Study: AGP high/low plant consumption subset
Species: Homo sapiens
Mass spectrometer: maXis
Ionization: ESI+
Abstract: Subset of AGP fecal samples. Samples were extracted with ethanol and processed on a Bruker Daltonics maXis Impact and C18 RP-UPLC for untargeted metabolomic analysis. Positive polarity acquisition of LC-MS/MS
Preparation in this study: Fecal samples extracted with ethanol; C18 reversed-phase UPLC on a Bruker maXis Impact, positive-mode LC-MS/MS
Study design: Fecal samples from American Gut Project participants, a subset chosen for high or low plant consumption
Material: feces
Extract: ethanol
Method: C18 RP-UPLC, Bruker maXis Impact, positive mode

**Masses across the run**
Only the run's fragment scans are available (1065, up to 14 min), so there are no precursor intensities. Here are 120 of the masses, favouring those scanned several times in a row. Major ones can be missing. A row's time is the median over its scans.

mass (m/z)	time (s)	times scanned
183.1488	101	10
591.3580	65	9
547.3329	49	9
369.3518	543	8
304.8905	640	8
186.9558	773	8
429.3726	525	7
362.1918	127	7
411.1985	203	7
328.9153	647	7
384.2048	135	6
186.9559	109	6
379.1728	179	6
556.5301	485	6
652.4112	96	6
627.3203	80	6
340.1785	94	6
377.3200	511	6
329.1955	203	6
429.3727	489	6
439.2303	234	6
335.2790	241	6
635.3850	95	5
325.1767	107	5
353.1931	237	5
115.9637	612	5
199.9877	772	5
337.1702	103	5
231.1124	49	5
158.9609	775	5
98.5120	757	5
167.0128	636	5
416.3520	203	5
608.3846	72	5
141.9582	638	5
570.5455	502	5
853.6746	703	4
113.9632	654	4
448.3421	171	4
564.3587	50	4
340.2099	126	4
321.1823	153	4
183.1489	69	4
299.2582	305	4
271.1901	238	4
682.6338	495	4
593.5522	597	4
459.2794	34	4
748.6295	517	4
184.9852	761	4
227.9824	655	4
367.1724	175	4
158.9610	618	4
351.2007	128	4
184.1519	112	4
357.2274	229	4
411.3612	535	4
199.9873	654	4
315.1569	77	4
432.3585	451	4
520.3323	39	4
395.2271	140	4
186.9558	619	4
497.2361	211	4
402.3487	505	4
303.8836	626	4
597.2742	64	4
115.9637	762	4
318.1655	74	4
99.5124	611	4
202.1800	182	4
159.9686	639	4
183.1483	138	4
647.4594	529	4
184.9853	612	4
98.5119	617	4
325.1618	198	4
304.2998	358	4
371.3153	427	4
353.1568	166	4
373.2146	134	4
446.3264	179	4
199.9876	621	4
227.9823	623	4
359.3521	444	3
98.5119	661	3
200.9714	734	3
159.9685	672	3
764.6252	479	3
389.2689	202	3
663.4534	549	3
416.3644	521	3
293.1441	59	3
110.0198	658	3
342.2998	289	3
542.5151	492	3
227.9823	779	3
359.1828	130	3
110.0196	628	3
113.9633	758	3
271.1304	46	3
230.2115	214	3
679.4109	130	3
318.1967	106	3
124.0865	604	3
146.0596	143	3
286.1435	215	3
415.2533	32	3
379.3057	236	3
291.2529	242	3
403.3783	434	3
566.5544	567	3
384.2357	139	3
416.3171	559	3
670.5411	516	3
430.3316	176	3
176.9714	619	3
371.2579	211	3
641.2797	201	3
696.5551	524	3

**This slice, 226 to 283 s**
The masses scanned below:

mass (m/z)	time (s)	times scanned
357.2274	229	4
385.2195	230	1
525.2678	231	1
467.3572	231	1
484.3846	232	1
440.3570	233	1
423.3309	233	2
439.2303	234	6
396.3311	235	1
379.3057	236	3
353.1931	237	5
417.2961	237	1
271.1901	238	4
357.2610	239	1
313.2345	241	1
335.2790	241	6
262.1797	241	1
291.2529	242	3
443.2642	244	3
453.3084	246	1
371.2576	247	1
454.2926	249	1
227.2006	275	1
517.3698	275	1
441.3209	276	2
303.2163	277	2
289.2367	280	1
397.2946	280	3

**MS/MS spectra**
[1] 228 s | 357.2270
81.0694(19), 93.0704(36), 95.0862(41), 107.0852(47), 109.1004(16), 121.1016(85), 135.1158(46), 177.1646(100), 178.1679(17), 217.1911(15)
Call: Ion C19H33O6+, likely [M+H]+ of C19H32O6; structure open. Estimated probability 0.95.
Peaks:
- 81.0694: C6H9+
- 93.0704: C7H9+
- 95.0862: C7H11+
- 107.0852: C8H11+
- 109.1004: C8H13+
- 121.1016: C9H13+
- 135.1158: C10H15+

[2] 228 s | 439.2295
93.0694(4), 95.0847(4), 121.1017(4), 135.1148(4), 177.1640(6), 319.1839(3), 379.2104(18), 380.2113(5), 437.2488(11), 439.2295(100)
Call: Ion C21H36NaO8+, likely [M+Na]+ of C21H36O8; structure open. Estimated probability 0.96. Class: Carboxylic acids and derivatives.
Peaks:
- 93.0694: C7H9+
- 95.0847: C7H11+
- 121.1017: C9H13+
- 177.1640: C13H21+
- 379.2104: C21H31O6+
- 439.2295: C21H36NaO8+ (precursor)

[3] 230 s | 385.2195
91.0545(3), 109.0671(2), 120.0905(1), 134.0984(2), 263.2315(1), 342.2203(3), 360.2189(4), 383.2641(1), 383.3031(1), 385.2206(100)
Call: By mass alone: 91.0545 C7H7+. Often a marker: 91.0545 (benzyl or tropylium); isomers are possible.

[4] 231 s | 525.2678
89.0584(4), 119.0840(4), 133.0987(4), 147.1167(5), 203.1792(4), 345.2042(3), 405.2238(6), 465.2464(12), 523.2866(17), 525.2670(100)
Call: Losses from the precursor: C2H4O2 to 465.2464, C6H12O6 to 345.2042. By mass alone: 147.1167 C11H15+.

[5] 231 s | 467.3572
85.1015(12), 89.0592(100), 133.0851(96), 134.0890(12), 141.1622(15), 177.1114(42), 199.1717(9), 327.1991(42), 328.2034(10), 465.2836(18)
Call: Ion C24H51O8+, likely [M+H]+ of C24H50O8; structure open. Estimated probability 0.94.
Peaks:
- 85.1015: C6H13+
- 89.0592: C4H9O2+
- 133.0851: C6H13O3+
- 177.1114: C8H17O4+
- 327.1991: C14H31O8+ (loss of C10H20)
Structure candidates for C24H50O8 [M+H]+, most likely first:
- 0.47 CCCCCCCCCCOCCOCCOCCOCCOCCOCCOCCO
- 0.53 not listed

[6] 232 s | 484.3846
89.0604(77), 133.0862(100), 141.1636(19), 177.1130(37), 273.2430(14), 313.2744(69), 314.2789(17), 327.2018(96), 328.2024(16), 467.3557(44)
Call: Elutes with scan 5, and together they fit one molecule, C24H50O8, as [M+H]+ there and [M+NH4]+ here. So this ion is probably C24H54NO8+.
Peaks:
- 89.0604: C4H9O2+
- 133.0862: C6H13O3+
- 141.1636: C10H21+
- 327.2018: C14H31O8+ (loss of C10H23N)
- 467.3557: C24H51O8+ (loss of NH3)
Structure candidates for C24H50O8 [M+NH4]+, most likely first:
- 0.41 CCCCCCCCCCOCCOCCOCCOCCOCCOCCOCCO
- 0.04 CCCCCC(CCCC)OCCOCCOCCOCCOCCOCCOCCO
- 0.03 CCCCCCCCCCC(O)COCCOCCOCCOCCOCCOCCO
- 0.52 not listed

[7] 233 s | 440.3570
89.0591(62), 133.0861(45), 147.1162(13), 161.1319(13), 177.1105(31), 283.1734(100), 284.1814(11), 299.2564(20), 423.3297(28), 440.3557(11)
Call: Ion C22H50NO7+, likely [M+NH4]+ of C22H46O7; structure open. Estimated probability 0.96.
Peaks:
- 89.0591: C4H9O2+
- 133.0861: C6H13O3+
- 147.1162: C11H15+
- 161.1319: C12H17+
- 283.1734: C12H27O7+ (loss of C10H23N)
- 423.3297: C22H47O7+ (loss of NH3)
- 440.3557: C22H50NO7+ (precursor)
Structure candidates for C22H46O7 [M+NH4]+, most likely first:
- 0.20 CCCCCCCCCCOCCOCCOCCOCCOCCOCCO
- 0.04 CCCCCCCC(C)COCCOCCOCCOCCOCCOCCO
- 0.76 not listed

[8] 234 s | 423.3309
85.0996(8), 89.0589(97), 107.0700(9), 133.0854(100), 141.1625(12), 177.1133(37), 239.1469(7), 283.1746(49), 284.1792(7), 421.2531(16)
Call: Elutes with scan 7, and together they fit one molecule, C22H46O7, as [M+NH4]+ there and [M+H]+ here. Tentatively CCCCCCCCCCOCCOCCOCCOCCOCCOCCO or a related isomer (C22H46O7, [M+H]+). Estimated probability 0.61. Class: Organooxygen compounds.
Peaks:
- 89.0589: C4H9O2+
- 107.0700: C4H11O3+
- 133.0854: C6H13O3+
- 141.1625: C10H21+
- 283.1746: C12H27O7+ (loss of C10H20)

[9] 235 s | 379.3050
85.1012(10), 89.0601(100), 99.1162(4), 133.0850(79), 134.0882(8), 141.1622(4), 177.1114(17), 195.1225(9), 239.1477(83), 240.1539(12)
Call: Ion C20H43O6+, likely [M+H]+ of C20H42O6; structure open. Estimated probability 0.97.
Peaks:
- 85.1012: C6H13+
- 89.0601: C4H9O2+
- 133.0850: C6H13O3+
- 177.1114: C8H17O4+
- 195.1225: C8H19O5+ (loss of C12H24O)
- 239.1477: C10H23O6+ (loss of C10H20)
Structure candidates for C20H42O6 [M+H]+, most likely first:
- 0.43 2-[2-[2-[2-(2-decoxyethoxy)ethoxy]ethoxy]ethoxy]ethanol, CCCCCCCCCCOCCOCCOCCOCCOCCO
- 0.17 CCCCCCCCC(C)OCCOCCOCCOCCOCCO
- 0.04 CCCCCCC(C)CCOCCOCCOCCOCCOCCO
- 0.36 not listed

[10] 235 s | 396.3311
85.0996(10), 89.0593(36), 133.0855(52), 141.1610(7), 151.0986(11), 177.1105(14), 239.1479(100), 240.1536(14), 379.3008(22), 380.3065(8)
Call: Comes out with scan 9, and together they fit one molecule, C20H42O6, as [M+H]+ there and [M+NH4]+ here. So this ion is probably C20H46NO6+.
Peaks:
- 89.0593: C4H9O2+
- 133.0855: C6H13O3+
- 151.0986: C9H13NO+•
- 239.1479: C10H23O6+ (loss of C10H23N)

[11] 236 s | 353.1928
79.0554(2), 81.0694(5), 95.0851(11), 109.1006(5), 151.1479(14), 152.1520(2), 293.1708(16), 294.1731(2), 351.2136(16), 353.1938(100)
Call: Ion C17H30NaO6+, likely [M+Na]+ of C17H30O6; structure open. Estimated probability 0.94.
Peaks:
- 81.0694: C6H9+
- 95.0851: C7H11+
- 109.1006: C8H13+
- 151.1479: C11H19+
- 293.1708: C15H26NaO4+ (loss of C2H4O2)
- 353.1938: C17H30NaO6+ (precursor)
Structure candidates for C17H30O6 [M+Na]+, most likely first:
- 0.05 CCCCCCCCC(OC(C)=O)C(COC(C)=O)OC(C)=O (in silico)
- 0.05 2,2-bis(acetyloxymethyl)nonyl acetate, CCCCCCCC(COC(C)=O)(COC(C)=O)COC(C)=O
- 0.90 not listed

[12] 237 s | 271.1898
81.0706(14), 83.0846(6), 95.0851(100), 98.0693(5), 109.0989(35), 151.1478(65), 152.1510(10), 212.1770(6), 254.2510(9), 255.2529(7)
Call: Ion C15H27O4+, likely [M+H]+ of C15H26O4; structure open. This scan alone may not settle the call. Estimated probability 0.88.
Peaks:
- 81.0706: C6H9+ (loss of C9H18O4)
- 83.0846: C6H11+ (loss of C9H16O4)
- 95.0851: C7H11+ (loss of C8H16O4)
- 151.1478: C11H19+ (loss of C4H8O4)

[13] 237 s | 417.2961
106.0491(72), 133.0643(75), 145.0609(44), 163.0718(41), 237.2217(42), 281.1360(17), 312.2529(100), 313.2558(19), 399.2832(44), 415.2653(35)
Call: Ion C21H41N2O6+, likely [M+H]+ of C21H40N2O6; structure open. Estimated probability 0.94.
Peaks:
- 106.0491: C3H8NO3+
- 133.0643: C9H9O+
- 145.0609: C5H9N2O3+
- 163.0718: C5H11N2O4+
- 237.2217: C16H29O+ (loss of C5H12N2O5)
- 312.2529: C18H34NO3+ (loss of C3H7NO3)
- 399.2832: C21H39N2O5+ (loss of H2O)
Structure candidates for C21H40N2O6 [M+H]+, most likely first:
- 0.13 CCCCCCCCCCCCCC(O)CC(=O)NCC(=O)NC(CO)C(=O)O (in silico)
- 0.05 CC(C)CCCCCCCCCCC(O)CC(=O)NCC(=O)NC(CO)C(=O)O (in silico)
- 0.82 not listed

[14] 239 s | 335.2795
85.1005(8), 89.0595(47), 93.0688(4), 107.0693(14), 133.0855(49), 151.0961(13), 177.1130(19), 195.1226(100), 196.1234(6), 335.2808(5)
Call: Tentatively 2-[2-[2-(2-decoxyethoxy)ethoxy]ethoxy]ethanol, CCCCCCCCCCOCCOCCOCCOCCO or a related isomer (C18H38O5, [M+H]+). Estimated probability 0.54. Class: Organooxygen compounds.
Peaks:
- 85.1005: C6H13+
- 93.0688: C7H9+
- 107.0693: C4H11O3+
- 151.0961: C6H15O4+ (loss of C12H24O)
- 195.1226: C8H19O5+ (loss of C10H20)

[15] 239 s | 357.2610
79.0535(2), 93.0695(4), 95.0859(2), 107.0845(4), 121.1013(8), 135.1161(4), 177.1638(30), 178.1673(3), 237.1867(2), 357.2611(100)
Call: Comes out with scan 14, and the two masses fit one molecule, C18H38O5, as [M+H]+ there and [M+Na]+ here. Tentatively 2-[2-[2-(2-decoxyethoxy)ethoxy]ethoxy]ethanol, CCCCCCCCCCOCCOCCOCCOCCO or a related isomer (C18H38O5, [M+Na]+). Another ion of the same compound would help confirm this. Estimated probability 0.50.
Peaks:
- 79.0535: C6H7+
- 93.0695: C7H9+
- 95.0859: C7H11+
- 107.0845: C8H11+
- 121.1013: C9H13+
- 135.1161: C10H15+
- 177.1638: C13H21+
- 357.2611: C18H38NaO5+ (precursor)

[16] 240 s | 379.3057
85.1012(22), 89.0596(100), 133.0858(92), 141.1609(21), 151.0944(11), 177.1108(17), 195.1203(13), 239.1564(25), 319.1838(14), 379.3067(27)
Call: Ion formula probably C20H43O6+. Estimated probability 0.59.
Peaks:
- 85.1012: C6H13+
- 89.0596: C4H9O2+
- 133.0858: C6H13O3+
- 177.1108: C8H17O4+
- 379.3067: C20H43O6+ (precursor)
Structure candidates for C20H42O6 [M+H]+, most likely first:
- 0.21 2-[2-[2-[2-(2-decoxyethoxy)ethoxy]ethoxy]ethoxy]ethanol, CCCCCCCCCCOCCOCCOCCOCCOCCO
- 0.04 CC(C)CCCCCCCOCCOCCOCCOCCOCCO
- 0.04 CCC(C)CCCCCCOCCOCCOCCOCCOCCO
- 0.04 CCCC(C)CCCCCOCCOCCOCCOCCOCCO
- 0.03 CCCCCCC(C)CCOCCOCCOCCOCCOCCO
- 0.64 not listed

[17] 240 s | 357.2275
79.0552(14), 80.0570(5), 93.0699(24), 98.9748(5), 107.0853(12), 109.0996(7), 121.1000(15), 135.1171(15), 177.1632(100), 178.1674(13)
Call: Ion C19H33O6+, likely [M+H]+ of C19H32O6; structure open. Estimated probability 0.83.
Peaks:
- 93.0699: C7H9+
- 107.0853: C8H11+
- 121.1000: C9H13+
- 135.1171: C10H15+
- 177.1632: C13H21+ (loss of C6H12O6)

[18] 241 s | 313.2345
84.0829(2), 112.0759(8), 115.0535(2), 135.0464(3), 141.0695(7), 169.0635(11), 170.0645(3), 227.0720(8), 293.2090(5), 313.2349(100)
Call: Ion formula C16H34NaO4+; adduct and structure open. Another ion of the same compound would help confirm this.

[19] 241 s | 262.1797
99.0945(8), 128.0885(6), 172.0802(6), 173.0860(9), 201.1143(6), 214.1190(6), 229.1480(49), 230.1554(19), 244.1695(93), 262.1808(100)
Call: Ion formula probably C16H24NO2+. This scan alone may not settle the call. Estimated probability 0.77.
Peaks:
- 244.1695: C16H22NO+ (loss of H2O)
- 262.1808: C16H24NO2+ (precursor)

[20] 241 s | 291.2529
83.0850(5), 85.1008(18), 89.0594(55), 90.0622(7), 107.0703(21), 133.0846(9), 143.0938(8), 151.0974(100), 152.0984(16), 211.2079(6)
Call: Ion formula C16H35O4+; adduct and structure open. This scan alone may not settle the call.

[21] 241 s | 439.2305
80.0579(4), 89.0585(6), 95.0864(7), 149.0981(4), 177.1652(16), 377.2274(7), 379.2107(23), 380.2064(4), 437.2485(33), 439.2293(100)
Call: Ion formula C21H36NaO8+; adduct and structure open. This scan alone may not settle the call.

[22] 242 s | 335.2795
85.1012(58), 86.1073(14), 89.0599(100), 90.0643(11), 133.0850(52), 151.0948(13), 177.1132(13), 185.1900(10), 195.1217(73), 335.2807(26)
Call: Tentatively 2-[2-[2-(2-decoxyethoxy)ethoxy]ethoxy]ethanol, CCCCCCCCCCOCCOCCOCCOCCO or a related isomer (C18H38O5, [M+H]+). Estimated probability 0.53.
Peaks:
- 85.1012: C6H13+
- 185.1900: C12H25O+ (loss of C6H14O4)
- 195.1217: C8H19O5+ (loss of C10H20)
- 335.2807: C18H39O5+ (precursor)

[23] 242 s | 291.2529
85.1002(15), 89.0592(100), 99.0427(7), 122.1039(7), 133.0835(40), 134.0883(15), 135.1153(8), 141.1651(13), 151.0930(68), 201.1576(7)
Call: Ion formula C16H35O4+; adduct and structure open. This scan alone may not settle the call.

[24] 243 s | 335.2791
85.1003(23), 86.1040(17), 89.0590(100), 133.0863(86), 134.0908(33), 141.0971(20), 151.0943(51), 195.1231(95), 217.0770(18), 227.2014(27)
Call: Ion C18H39O5+, likely [M+H]+ of C18H38O5; structure open.

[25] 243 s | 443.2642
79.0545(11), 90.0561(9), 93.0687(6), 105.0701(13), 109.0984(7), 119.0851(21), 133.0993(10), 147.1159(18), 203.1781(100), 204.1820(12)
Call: Ion formula probably C23H39O8+. This scan alone may not settle the call. Estimated probability 0.71.
Peaks:
- 79.0545: C6H7+
- 93.0687: C7H9+
- 105.0701: C8H9+
- 119.0851: C9H11+
- 147.1159: C11H15+
- 203.1781: C15H23+
Structure candidates for C23H38O8 [M+H]+, most likely first:
- 0.13 Cochliobolin E, CC(=O)OCC1C2C(COC3OC(CO)C(O)C(O)C3O)=C(C)C1(C)CCC2C(C)C
- 0.87 not listed

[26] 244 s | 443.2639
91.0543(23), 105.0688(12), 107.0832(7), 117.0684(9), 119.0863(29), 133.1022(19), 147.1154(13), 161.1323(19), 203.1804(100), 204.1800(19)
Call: Ion formula probably C23H39O8+. This scan alone may not settle the call.

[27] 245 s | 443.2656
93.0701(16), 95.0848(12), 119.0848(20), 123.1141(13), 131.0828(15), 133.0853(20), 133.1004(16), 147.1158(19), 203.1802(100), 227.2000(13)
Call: Ion formula probably C23H39O8+. This scan alone may not settle the call.

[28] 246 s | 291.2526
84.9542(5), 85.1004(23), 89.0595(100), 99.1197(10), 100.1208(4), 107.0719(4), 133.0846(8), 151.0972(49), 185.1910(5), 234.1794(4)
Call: Ion C16H35O4+, likely [M+H]+ of C16H34O4; structure open. This scan alone may not settle the call. Estimated probability 0.85.
Peaks:
- 85.1004: C6H13+
Structure candidates for C16H34O4 [M+H]+, most likely first:
- 0.35 2-[2-(2-decoxyethoxy)ethoxy]ethanol, CCCCCCCCCCOCCOCCOCCO
- 0.03 2-[2-[2-(3-methylnonoxy)ethoxy]ethoxy]ethanol, CCCCCCC(C)CCOCCOCCOCCO
- 0.62 not listed

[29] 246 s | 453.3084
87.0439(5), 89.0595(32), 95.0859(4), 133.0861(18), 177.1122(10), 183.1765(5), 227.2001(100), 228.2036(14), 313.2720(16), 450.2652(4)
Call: By mass alone: 133.0861 C6H13O3+, 89.0595 C4H9O2+, 87.0439 C4H7O2+. Often a marker: 133.0861 (polyethylene glycol unit), 89.0595 (polyethylene glycol unit); isomers are possible.

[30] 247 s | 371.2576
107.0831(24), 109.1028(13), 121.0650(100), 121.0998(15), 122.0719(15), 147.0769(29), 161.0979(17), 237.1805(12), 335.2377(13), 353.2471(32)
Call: Ion formula C24H35O3+; adduct and structure open. This scan alone may not settle the call. Estimated probability 0.95.
Peaks:
- 121.0650: C8H9O+
- 122.0719: C8H10O+•
- 335.2377: C24H31O+ (loss of 2 H2O)
- 353.2471: C24H33O2+ (loss of H2O)

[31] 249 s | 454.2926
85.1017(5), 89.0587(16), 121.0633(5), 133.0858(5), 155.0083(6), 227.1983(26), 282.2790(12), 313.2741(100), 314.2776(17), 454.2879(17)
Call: Level 3: LPE 16:0 | C21H44NO7P | [M+H]+.
Peaks:
- 85.1017: C6H13+
- 89.0587: C4H9O2+
- 133.0858: C6H13O3+
- 282.2790: C18H36NO+ (loss of C3H9O6P)
- 313.2741: C19H37O3+ (loss of C2H8NO4P)
- 454.2879: C21H45NO7P+ (precursor)

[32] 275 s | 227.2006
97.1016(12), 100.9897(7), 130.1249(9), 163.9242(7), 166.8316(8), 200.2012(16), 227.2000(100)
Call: Ion C14H27O2+, likely [M+H]+ of C14H26O2; structure open.

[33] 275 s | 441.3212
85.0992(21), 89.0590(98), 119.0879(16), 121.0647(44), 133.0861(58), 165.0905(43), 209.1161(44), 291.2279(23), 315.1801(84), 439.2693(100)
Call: Ion formula probably C25H45O6+. Estimated probability 0.82.
Peaks:
- 121.0647: C8H9O+
- 165.0905: C10H13O2+
- 209.1161: C12H17O3+
- 315.1801: C16H27O6+ (loss of C9H18)

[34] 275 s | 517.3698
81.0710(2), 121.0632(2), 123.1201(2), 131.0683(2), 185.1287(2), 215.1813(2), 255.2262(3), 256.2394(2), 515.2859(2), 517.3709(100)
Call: Ion formula C26H54NaO8+; adduct and structure open. Another ion of the same compound would help confirm this.

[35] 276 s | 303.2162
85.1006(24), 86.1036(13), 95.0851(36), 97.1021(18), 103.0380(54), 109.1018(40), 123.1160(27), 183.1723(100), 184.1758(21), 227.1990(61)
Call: Ion formula probably C16H31O5+. This spectrum alone may not be enough to confirm it. Estimated probability 0.68.
Peaks:
- 85.1006: C6H13+
- 95.0851: C7H11+
- 103.0380: C4H7O3+
- 109.1018: C8H13+ (loss of C8H18O5)
- 123.1160: C9H15+ (loss of C7H16O5)
- 227.1990: C14H27O2+ (loss of C2H4O3)
Structure candidates for C16H30O5 [M+H]+, most likely first:
- 0.12 2-(2-dodecanoyloxyethoxy)acetic acid, CCCCCCCCCCCC(=O)OCCOCC(=O)O
- 0.88 not listed

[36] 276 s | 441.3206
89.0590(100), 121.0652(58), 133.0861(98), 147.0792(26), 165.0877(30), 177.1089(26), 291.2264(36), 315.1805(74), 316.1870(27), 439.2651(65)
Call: Ion C25H45O6+, likely [M+H]+ of C25H44O6; structure open. This scan alone may not settle the call. Estimated probability 0.92.
Peaks:
- 121.0652: C8H9O+
- 147.0792: C10H11O+
- 315.1805: C16H27O6+ (loss of C9H18)
Structure candidates for C25H44O6 [M+H]+, most likely first:
- 0.21 CCCCCCC(C)(C)c1ccc(OCCOCCOCCOCCOCCO)cc1
- 0.20 CCCCCCCCCc1ccc(OCCOCCOCCOCCOCCO)cc1
- 0.59 not listed

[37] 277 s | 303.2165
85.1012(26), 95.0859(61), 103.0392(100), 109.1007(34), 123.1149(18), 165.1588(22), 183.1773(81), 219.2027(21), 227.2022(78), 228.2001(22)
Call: Ion formula probably C16H31O5+. This spectrum alone may not be enough to confirm it.

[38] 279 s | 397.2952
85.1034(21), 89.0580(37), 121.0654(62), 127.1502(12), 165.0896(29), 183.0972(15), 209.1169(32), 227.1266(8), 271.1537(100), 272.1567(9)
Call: Ion formula probably C23H41O5+. This scan alone may not settle the call. Estimated probability 0.78.
Peaks:
- 121.0654: C8H9O+
- 165.0896: C10H13O2+
- 209.1169: C12H17O3+ (loss of C11H24O2)
- 227.1266: C12H19O4+ (loss of C11H22O)
- 271.1537: C14H23O5+ (loss of C9H18)

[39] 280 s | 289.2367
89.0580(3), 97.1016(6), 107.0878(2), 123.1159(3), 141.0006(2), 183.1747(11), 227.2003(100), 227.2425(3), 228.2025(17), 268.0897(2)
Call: Ranked ion formulas (unconfirmed): C16H33O4+, score 0.72. If right, neutral C16H32O4, [M+H]+. Under C16H33O4+: peaks explained: 227.2003 C14H27O2+, 183.1747 C12H23O+, 97.1016 C7H13+.

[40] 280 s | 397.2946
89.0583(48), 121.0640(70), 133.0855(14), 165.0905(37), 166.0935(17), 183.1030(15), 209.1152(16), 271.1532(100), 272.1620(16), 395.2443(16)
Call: Ion formula probably C23H41O5+. This scan alone may not settle the call. Estimated probability 0.78.
Peaks:
- 121.0640: C8H9O+
- 165.0905: C10H13O2+
- 271.1532: C14H23O5+ (loss of C9H18)

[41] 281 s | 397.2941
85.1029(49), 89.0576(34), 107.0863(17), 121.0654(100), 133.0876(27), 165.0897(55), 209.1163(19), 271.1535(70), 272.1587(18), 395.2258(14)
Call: Ion formula probably C23H41O5+. Estimated probability 0.80.
Peaks:
- 121.0654: C8H9O+
- 165.0897: C10H13O2+
- 209.1163: C12H17O3+ (loss of C11H24O2)
- 271.1535: C14H23O5+ (loss of C9H18)

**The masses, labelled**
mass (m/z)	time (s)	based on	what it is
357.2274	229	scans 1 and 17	probably C19H32O6 [M+H]+
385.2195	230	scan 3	unknown
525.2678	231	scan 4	unknown
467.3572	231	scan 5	probably C24H50O8 [M+H]+, in a PEG-type series, so probably a contaminant
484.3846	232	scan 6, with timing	probably [M+NH4]+ of the molecule that gives 467.3572 (C24H50O8), in a PEG-type series, so probably a contaminant
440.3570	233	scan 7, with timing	probably [M+NH4]+ of the molecule that gives 423.3309 (tentatively CCCCCCCCCCOCCOCCOCCOCCOCCOCCO or an isomer), usually a lab contaminant
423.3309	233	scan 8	tentatively CCCCCCCCCCOCCOCCOCCOCCOCCOCCO or an isomer, C22H46O7 [M+H]+, usually a lab contaminant
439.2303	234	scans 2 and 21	probably C21H36O8 [M+Na]+
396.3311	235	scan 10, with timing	probably [M+NH4]+ of the molecule that gives 379.3057 (C20H42O6), in a PEG-type series, so probably a contaminant
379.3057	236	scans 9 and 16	probably C20H42O6 [M+H]+, in a PEG-type series, so probably a contaminant
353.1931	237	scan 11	probably C17H30O6 [M+Na]+
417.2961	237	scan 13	probably C21H40N2O6 [M+H]+
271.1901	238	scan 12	probably C15H26O4 [M+H]+
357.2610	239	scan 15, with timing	probably [M+Na]+ of the molecule that gives 335.2790 (C18H38O5), usually a lab contaminant
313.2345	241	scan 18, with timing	probably [M+Na]+ of the molecule that gives 291.2529 (C16H34O4), in a PEG-type series, so probably a contaminant
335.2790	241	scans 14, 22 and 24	tentatively 2-[2-[2-(2-decoxyethoxy)ethoxy]ethoxy]ethanol or an isomer, C18H38O5 [M+H]+, usually a lab contaminant
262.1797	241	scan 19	tentatively C16H24NO2+
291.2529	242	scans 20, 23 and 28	probably C16H34O4 [M+H]+, in a PEG-type series, so probably a contaminant
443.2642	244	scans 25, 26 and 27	tentatively C23H39O8+
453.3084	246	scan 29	unknown
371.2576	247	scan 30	probably C24H35O3+
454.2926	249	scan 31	LPE 16:0, C21H44NO7P [M+H]+
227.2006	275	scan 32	probably C14H26O2 [M+H]+
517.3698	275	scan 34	probably C26H54NaO8+
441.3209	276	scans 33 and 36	probably C25H44O6 [M+H]+
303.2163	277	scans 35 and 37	tentatively C16H31O5+
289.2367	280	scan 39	unknown
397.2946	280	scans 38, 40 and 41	tentatively C23H41O5+

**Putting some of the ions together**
- At 231 s, 2 masses probably come from one molecule, C24H50O8, in a PEG-type series, so probably a contaminant: 467.3572 [M+H]+ and 484.3846 [M+NH4]+.
- At 233 s, 2 masses probably come from one molecule, tentatively CCCCCCCCCCOCCOCCOCCOCCOCCOCCO or an isomer (C22H46O7), usually a lab contaminant: 423.3309 [M+H]+ and 440.3570 [M+NH4]+.
- At 236 s, 2 masses probably come from one molecule, C20H42O6, in a PEG-type series, so probably a contaminant: 379.3057 [M+H]+ and 396.3311 [M+NH4]+.
- At 241 s, 2 masses probably come from one molecule, tentatively 2-[2-[2-(2-decoxyethoxy)ethoxy]ethoxy]ethanol or an isomer (C18H38O5), usually a lab contaminant: 335.2790 [M+H]+ and 357.2610 [M+Na]+.
- At 242 s, 2 masses probably come from one molecule, C16H34O4, in a PEG-type series, so probably a contaminant: 291.2529 [M+H]+ and 313.2345 [M+Na]+.